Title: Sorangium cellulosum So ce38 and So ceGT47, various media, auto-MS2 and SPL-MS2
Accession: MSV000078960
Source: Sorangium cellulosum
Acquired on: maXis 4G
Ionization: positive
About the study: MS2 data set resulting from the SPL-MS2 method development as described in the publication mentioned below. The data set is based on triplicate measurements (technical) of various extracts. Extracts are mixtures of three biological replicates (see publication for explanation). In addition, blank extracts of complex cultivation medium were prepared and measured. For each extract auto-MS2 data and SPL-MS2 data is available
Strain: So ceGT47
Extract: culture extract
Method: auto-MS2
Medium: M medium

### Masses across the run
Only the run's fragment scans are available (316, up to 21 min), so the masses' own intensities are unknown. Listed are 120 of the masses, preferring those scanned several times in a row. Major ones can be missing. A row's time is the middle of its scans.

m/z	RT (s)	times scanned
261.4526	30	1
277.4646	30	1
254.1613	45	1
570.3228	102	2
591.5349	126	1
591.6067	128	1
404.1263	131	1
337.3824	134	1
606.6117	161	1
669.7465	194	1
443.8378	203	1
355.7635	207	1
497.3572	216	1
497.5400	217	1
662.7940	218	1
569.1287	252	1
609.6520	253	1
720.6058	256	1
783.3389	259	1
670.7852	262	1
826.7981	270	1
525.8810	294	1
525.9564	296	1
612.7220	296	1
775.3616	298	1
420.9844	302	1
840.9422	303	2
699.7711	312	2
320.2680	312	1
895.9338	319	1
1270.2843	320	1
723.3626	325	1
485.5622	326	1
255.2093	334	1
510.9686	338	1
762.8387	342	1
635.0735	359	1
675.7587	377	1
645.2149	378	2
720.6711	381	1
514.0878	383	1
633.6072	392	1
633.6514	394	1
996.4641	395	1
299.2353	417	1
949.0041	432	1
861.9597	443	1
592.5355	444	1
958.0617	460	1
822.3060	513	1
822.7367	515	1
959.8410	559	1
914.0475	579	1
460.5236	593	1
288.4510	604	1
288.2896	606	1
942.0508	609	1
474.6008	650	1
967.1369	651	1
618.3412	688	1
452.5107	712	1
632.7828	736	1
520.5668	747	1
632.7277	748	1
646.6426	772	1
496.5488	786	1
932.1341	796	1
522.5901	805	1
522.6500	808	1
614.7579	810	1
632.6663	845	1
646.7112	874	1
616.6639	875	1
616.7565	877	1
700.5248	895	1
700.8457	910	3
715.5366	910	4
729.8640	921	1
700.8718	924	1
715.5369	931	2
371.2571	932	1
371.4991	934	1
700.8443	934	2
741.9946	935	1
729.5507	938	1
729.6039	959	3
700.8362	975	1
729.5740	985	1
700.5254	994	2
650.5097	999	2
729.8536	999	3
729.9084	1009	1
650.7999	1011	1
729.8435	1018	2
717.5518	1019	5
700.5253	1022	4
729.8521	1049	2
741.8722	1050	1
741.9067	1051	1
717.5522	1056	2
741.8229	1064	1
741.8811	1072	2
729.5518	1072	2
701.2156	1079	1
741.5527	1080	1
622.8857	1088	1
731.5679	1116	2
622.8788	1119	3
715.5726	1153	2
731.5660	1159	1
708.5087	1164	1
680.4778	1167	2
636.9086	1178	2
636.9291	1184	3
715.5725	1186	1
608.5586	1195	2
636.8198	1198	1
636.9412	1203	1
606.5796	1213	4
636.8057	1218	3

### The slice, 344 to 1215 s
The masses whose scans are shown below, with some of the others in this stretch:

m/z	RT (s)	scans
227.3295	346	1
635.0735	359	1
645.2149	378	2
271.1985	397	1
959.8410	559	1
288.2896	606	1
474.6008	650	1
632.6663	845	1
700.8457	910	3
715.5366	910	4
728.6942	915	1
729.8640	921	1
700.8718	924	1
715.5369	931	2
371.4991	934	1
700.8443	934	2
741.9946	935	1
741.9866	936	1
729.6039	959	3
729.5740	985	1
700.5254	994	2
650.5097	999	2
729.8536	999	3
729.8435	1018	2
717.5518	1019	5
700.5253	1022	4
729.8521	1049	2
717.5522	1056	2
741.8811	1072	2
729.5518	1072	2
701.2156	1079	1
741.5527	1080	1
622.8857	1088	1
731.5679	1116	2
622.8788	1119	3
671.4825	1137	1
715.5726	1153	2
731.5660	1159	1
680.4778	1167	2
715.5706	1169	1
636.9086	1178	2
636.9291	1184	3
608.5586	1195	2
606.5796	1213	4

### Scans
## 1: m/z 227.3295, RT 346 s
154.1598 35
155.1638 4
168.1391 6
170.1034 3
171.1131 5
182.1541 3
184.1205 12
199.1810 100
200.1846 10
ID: Not annotated.

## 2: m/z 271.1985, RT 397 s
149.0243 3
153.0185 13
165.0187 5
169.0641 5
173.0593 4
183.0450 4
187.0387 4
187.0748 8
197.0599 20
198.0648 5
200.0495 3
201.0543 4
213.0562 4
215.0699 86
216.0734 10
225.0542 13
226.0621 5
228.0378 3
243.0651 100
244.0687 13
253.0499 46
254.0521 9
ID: Best ion formula, uncertain: C14H27N2O3+. This spectrum alone may not be enough to confirm it.

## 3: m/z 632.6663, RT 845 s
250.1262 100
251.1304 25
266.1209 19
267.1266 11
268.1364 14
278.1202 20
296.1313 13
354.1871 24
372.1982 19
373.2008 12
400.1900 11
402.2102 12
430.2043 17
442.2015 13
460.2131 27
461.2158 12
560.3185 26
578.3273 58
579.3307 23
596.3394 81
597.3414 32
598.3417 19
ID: No annotation.

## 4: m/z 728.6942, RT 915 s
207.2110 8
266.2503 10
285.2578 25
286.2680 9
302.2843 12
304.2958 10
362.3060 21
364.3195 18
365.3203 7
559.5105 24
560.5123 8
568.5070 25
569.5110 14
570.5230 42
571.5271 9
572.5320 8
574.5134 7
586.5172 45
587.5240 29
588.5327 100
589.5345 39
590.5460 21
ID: Candidate ion formulas, none certain: C48H90NO3+, score 0.14.

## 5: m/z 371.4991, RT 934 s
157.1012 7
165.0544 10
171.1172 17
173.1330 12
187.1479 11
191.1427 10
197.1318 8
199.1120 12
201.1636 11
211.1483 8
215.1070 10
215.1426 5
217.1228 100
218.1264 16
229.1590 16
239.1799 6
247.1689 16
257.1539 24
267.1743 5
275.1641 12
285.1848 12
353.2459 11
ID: Small ions: 171.1172 C13H15+, 157.1012 C12H13+.

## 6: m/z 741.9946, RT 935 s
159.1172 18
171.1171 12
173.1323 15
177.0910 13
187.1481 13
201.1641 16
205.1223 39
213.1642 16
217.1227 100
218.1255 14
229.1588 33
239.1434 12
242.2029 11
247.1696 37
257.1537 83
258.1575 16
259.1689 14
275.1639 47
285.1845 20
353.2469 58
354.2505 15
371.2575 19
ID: Small ions: 173.1323 C13H17+, 171.1171 C13H15+, 159.1172 C12H15+.

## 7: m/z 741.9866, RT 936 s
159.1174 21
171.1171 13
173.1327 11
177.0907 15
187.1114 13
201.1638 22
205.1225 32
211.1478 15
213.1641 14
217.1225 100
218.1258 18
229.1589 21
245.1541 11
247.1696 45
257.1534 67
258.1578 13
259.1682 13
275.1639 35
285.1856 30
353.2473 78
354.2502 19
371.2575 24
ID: Small ions: 173.1327 C13H17+, 171.1171 C13H15+, 159.1174 C12H15+.

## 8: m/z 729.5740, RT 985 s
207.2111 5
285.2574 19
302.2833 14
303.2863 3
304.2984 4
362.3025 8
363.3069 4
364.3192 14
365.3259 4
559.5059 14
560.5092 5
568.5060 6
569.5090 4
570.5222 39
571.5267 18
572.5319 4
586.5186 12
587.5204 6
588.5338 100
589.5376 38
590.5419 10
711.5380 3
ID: Candidate ion formulas, none certain: C44H77N2O6+, score 0.30.

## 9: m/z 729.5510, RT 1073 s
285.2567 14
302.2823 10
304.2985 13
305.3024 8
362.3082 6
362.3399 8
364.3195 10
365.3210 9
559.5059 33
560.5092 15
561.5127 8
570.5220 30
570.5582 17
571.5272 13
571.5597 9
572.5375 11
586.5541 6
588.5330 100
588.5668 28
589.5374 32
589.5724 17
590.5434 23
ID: A weak lead: PE-Cer 38:3;O3, C40H77N2O7P, [M+H]+.
Annotated peaks:
  588.5330 = C38H70NO3+
  586.5541 = C39H72NO2+
  572.5375 = C38H70NO2+
  570.5582 = C39H72NO+
  570.5220 = C38H68NO2+
  365.3210 = C27H41+
  364.3195 = C23H42NO2+
  362.3399 = C24H44NO+
  304.2985 = C21H38N+
  302.2823 = C21H36N+
  285.2567 = C21H33+

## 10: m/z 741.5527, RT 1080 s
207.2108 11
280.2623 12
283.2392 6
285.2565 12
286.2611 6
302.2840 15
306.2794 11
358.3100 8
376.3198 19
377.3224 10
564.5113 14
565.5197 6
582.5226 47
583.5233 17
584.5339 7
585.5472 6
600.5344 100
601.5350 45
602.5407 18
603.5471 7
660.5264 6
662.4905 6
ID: Best ion formula, uncertain: C41H78N2O7P+.
Annotated peaks:
  662.4905 = C39H69NO5P+
  600.5344 = C39H70NO3+
  582.5226 = C39H68NO2+
  377.3224 = C28H41+
  376.3198 = C24H42NO2+
  358.3100 = C24H40NO+
  306.2794 = C20H36NO+
  302.2840 = C21H36N+
  285.2565 = C21H33+
  283.2392 = C16H31N2O2+
  280.2623 = C18H34NO+
  207.2108 = C15H27+

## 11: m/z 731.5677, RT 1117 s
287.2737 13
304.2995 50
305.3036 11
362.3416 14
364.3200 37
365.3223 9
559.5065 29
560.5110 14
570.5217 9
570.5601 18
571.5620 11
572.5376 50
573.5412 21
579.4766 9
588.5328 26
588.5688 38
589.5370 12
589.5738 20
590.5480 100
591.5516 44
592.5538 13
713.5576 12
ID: A weak lead: PE-Cer 38:2;O3, C40H79N2O7P, [M+H]+.
Annotated peaks:
  713.5576 = C40H78N2O6P+ (H2O lost)
  590.5480 = C38H72NO3+
  588.5688 = C39H74NO2+
  588.5328 = C38H70NO3+
  572.5376 = C38H70NO2+
  571.5620 = C36H75O4+
  570.5601 = C39H72NO+
  364.3200 = C23H42NO2+
  362.3416 = C24H44NO+
  304.2995 = C21H38N+
  287.2737 = C21H35+

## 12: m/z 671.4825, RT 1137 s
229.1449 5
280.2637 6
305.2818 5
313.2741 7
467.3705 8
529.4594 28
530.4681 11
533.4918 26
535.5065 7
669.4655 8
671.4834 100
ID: Best ion formula, uncertain: C37H69NO7P+. The selected precursor is its M+1 isotope peak.

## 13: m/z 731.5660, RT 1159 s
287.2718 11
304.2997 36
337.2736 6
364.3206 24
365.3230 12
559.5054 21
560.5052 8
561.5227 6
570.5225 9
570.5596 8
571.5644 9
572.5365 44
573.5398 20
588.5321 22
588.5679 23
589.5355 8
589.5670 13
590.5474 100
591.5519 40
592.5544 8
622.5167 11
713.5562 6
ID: A weak lead: PE-Cer 38:2;O3, C40H79N2O7P, [M+H]+.
Annotated peaks:
  713.5562 = C40H78N2O6P+ (H2O lost)
  622.5167 = C34H73NO6P+
  590.5474 = C38H72NO3+
  588.5679 = C39H74NO2+
  570.5596 = C39H72NO+
  570.5225 = C38H68NO2+
  560.5052 = C36H66NO3+
  364.3206 = C23H42NO2+
  337.2736 = C21H37O3+
  304.2997 = C21H38N+
  287.2718 = C21H35+

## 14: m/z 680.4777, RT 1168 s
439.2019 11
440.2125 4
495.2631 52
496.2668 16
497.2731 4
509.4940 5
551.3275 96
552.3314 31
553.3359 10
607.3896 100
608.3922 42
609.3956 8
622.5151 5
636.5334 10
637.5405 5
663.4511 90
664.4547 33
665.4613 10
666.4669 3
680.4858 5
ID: [M+NH4]+ of C42H63O4P; best candidate, uncertain: Tris(2,4-di-tert-butylphenyl)phosphate, CC(C)(C)c1ccc(OP(=O)(Oc2ccc(C(C)(C)C)cc2C(C)(C)C)Oc2ccc(C(C)(C)C)cc2C(C)(C)C)c(C(C)(C)C)c1. Likely class: Organic phosphoric acids and derivatives.
Ranked candidates for C42H63O4P [M+NH4]+:
  Tris(2,4-di-tert-butylphenyl)phosphate, CC(C)(C)c1ccc(OP(=O)(Oc2ccc(C(C)(C)C)cc2C(C)(C)C)Oc2ccc(C(C)(C)C)cc2C(C)(C)C)c(C(C)(C)C)c1 (0.69)
  tris(3,5-ditert-butylphenyl) phosphate, CC(C)(C)c1cc(OP(=O)(Oc2cc(C(C)(C)C)cc(C(C)(C)C)c2)Oc2cc(C(C)(C)C)cc(C(C)(C)C)c2)cc(C(C)(C)C)c1 (0.04)
  not listed (0.27)
Annotated peaks:
  680.4858 = C42H67NO4P+ precursor
  665.4613 = C41H64NO4P+•
  663.4511 = C42H64O4P+ (NH3 lost)
  607.3896 = C38H56O4P+ (C4H11N lost)
  551.3275 = C34H48O4P+
  495.2631 = C30H40O4P+
  439.2019 = C26H32O4P+

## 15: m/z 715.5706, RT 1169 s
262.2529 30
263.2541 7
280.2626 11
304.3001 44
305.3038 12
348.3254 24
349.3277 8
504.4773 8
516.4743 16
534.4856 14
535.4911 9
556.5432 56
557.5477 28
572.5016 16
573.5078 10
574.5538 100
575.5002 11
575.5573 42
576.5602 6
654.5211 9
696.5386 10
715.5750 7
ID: A weak lead: PE-Cer 38:2;O2, C40H79N2O6P, [M+H]+.
Annotated peaks:
  715.5750 = C40H80N2O6P+ precursor
  654.5211 = C38H73NO5P+ (C2H7NO lost)
  574.5538 = C38H72NO2+
  572.5016 = C37H66NO3+
  556.5432 = C38H70NO+
  535.4911 = C38H63O+
  534.4856 = C34H64NO3+
  504.4773 = C33H62NO2+
  348.3254 = C23H42NO+
  304.3001 = C21H38N+
  280.2626 = C18H34NO+
  262.2529 = C18H32N+

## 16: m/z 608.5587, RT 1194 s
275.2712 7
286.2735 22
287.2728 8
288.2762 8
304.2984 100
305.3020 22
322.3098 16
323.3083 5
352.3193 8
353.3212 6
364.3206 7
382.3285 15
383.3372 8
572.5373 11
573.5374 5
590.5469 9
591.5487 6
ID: Likely the lipid Cer 38:2;O3 (C38H73NO4, [M+H]+).
Annotated peaks:
  590.5469 = C38H72NO3+ (H2O lost)
  572.5373 = C38H70NO2+ (2 H2O lost)
  382.3285 = C23H44NO3+
  364.3206 = C23H42NO2+
  352.3193 = C22H42NO2+
  322.3098 = C21H40NO+
  304.2984 = C21H38N+
  287.2728 = C21H35+
  286.2735 = C17H36NO2+
  275.2712 = C20H35+

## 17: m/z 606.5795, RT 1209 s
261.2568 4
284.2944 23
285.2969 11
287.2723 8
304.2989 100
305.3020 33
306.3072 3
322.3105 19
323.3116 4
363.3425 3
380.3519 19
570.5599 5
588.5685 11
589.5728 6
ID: Likely the lipid Cer 39:2;O2 (C39H75NO3, [M+H]+).
Annotated peaks:
  588.5685 = C39H74NO2+ (H2O lost)
  570.5599 = C39H72NO+ (2 H2O lost)
  380.3519 = C24H46NO2+
  322.3105 = C21H40NO+
  304.2989 = C21H38N+
  287.2723 = C21H35+
  284.2944 = C18H38NO+

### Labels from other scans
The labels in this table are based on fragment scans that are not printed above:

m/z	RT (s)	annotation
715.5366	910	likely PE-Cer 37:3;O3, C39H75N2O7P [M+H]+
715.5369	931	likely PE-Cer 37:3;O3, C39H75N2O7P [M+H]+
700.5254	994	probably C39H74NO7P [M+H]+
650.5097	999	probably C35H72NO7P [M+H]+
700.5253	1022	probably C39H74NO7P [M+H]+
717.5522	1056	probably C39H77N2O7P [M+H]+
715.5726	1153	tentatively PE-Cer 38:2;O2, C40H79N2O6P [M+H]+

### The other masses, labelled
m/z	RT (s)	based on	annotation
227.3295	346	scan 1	unknown
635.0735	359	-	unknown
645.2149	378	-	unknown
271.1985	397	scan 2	tentatively C14H27N2O3+
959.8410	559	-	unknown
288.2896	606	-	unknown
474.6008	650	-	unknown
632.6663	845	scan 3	unknown
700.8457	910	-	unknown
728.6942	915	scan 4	unknown
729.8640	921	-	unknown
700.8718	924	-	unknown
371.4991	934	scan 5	unknown
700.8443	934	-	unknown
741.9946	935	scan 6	unknown
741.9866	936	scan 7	unknown
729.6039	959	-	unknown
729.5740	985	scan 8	unknown
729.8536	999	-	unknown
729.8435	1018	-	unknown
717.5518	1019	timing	probably [M+NH4]+ of the molecule that gives 700.5253 (C39H74NO7P)
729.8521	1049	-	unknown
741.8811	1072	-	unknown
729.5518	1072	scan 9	tentatively PE-Cer 38:3;O3, C40H77N2O7P [M+H]+
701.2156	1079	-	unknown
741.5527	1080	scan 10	tentatively C41H78N2O7P+
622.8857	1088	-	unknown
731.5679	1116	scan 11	tentatively PE-Cer 38:2;O3, C40H79N2O7P [M+H]+
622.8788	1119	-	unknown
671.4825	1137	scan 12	perhaps an isotope peak of C37H69NO7P+
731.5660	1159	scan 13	tentatively PE-Cer 38:2;O3, C40H79N2O7P [M+H]+
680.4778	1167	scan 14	tentatively Tris(2,4-di-tert-butylphenyl)phosphate, C42H63O4P [M+NH4]+, usually a lab contaminant
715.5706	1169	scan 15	tentatively PE-Cer 38:2;O2, C40H79N2O6P [M+H]+
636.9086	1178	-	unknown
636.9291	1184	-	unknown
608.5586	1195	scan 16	likely Cer 38:2;O3, C38H73NO4 [M+H]+
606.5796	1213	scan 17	likely Cer 39:2;O2, C39H75NO3 [M+H]+

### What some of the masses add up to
- At 1022 s, 2 masses probably come from one molecule, C39H74NO7P: 700.5253 [M+H]+ and 717.5518 [M+NH4]+.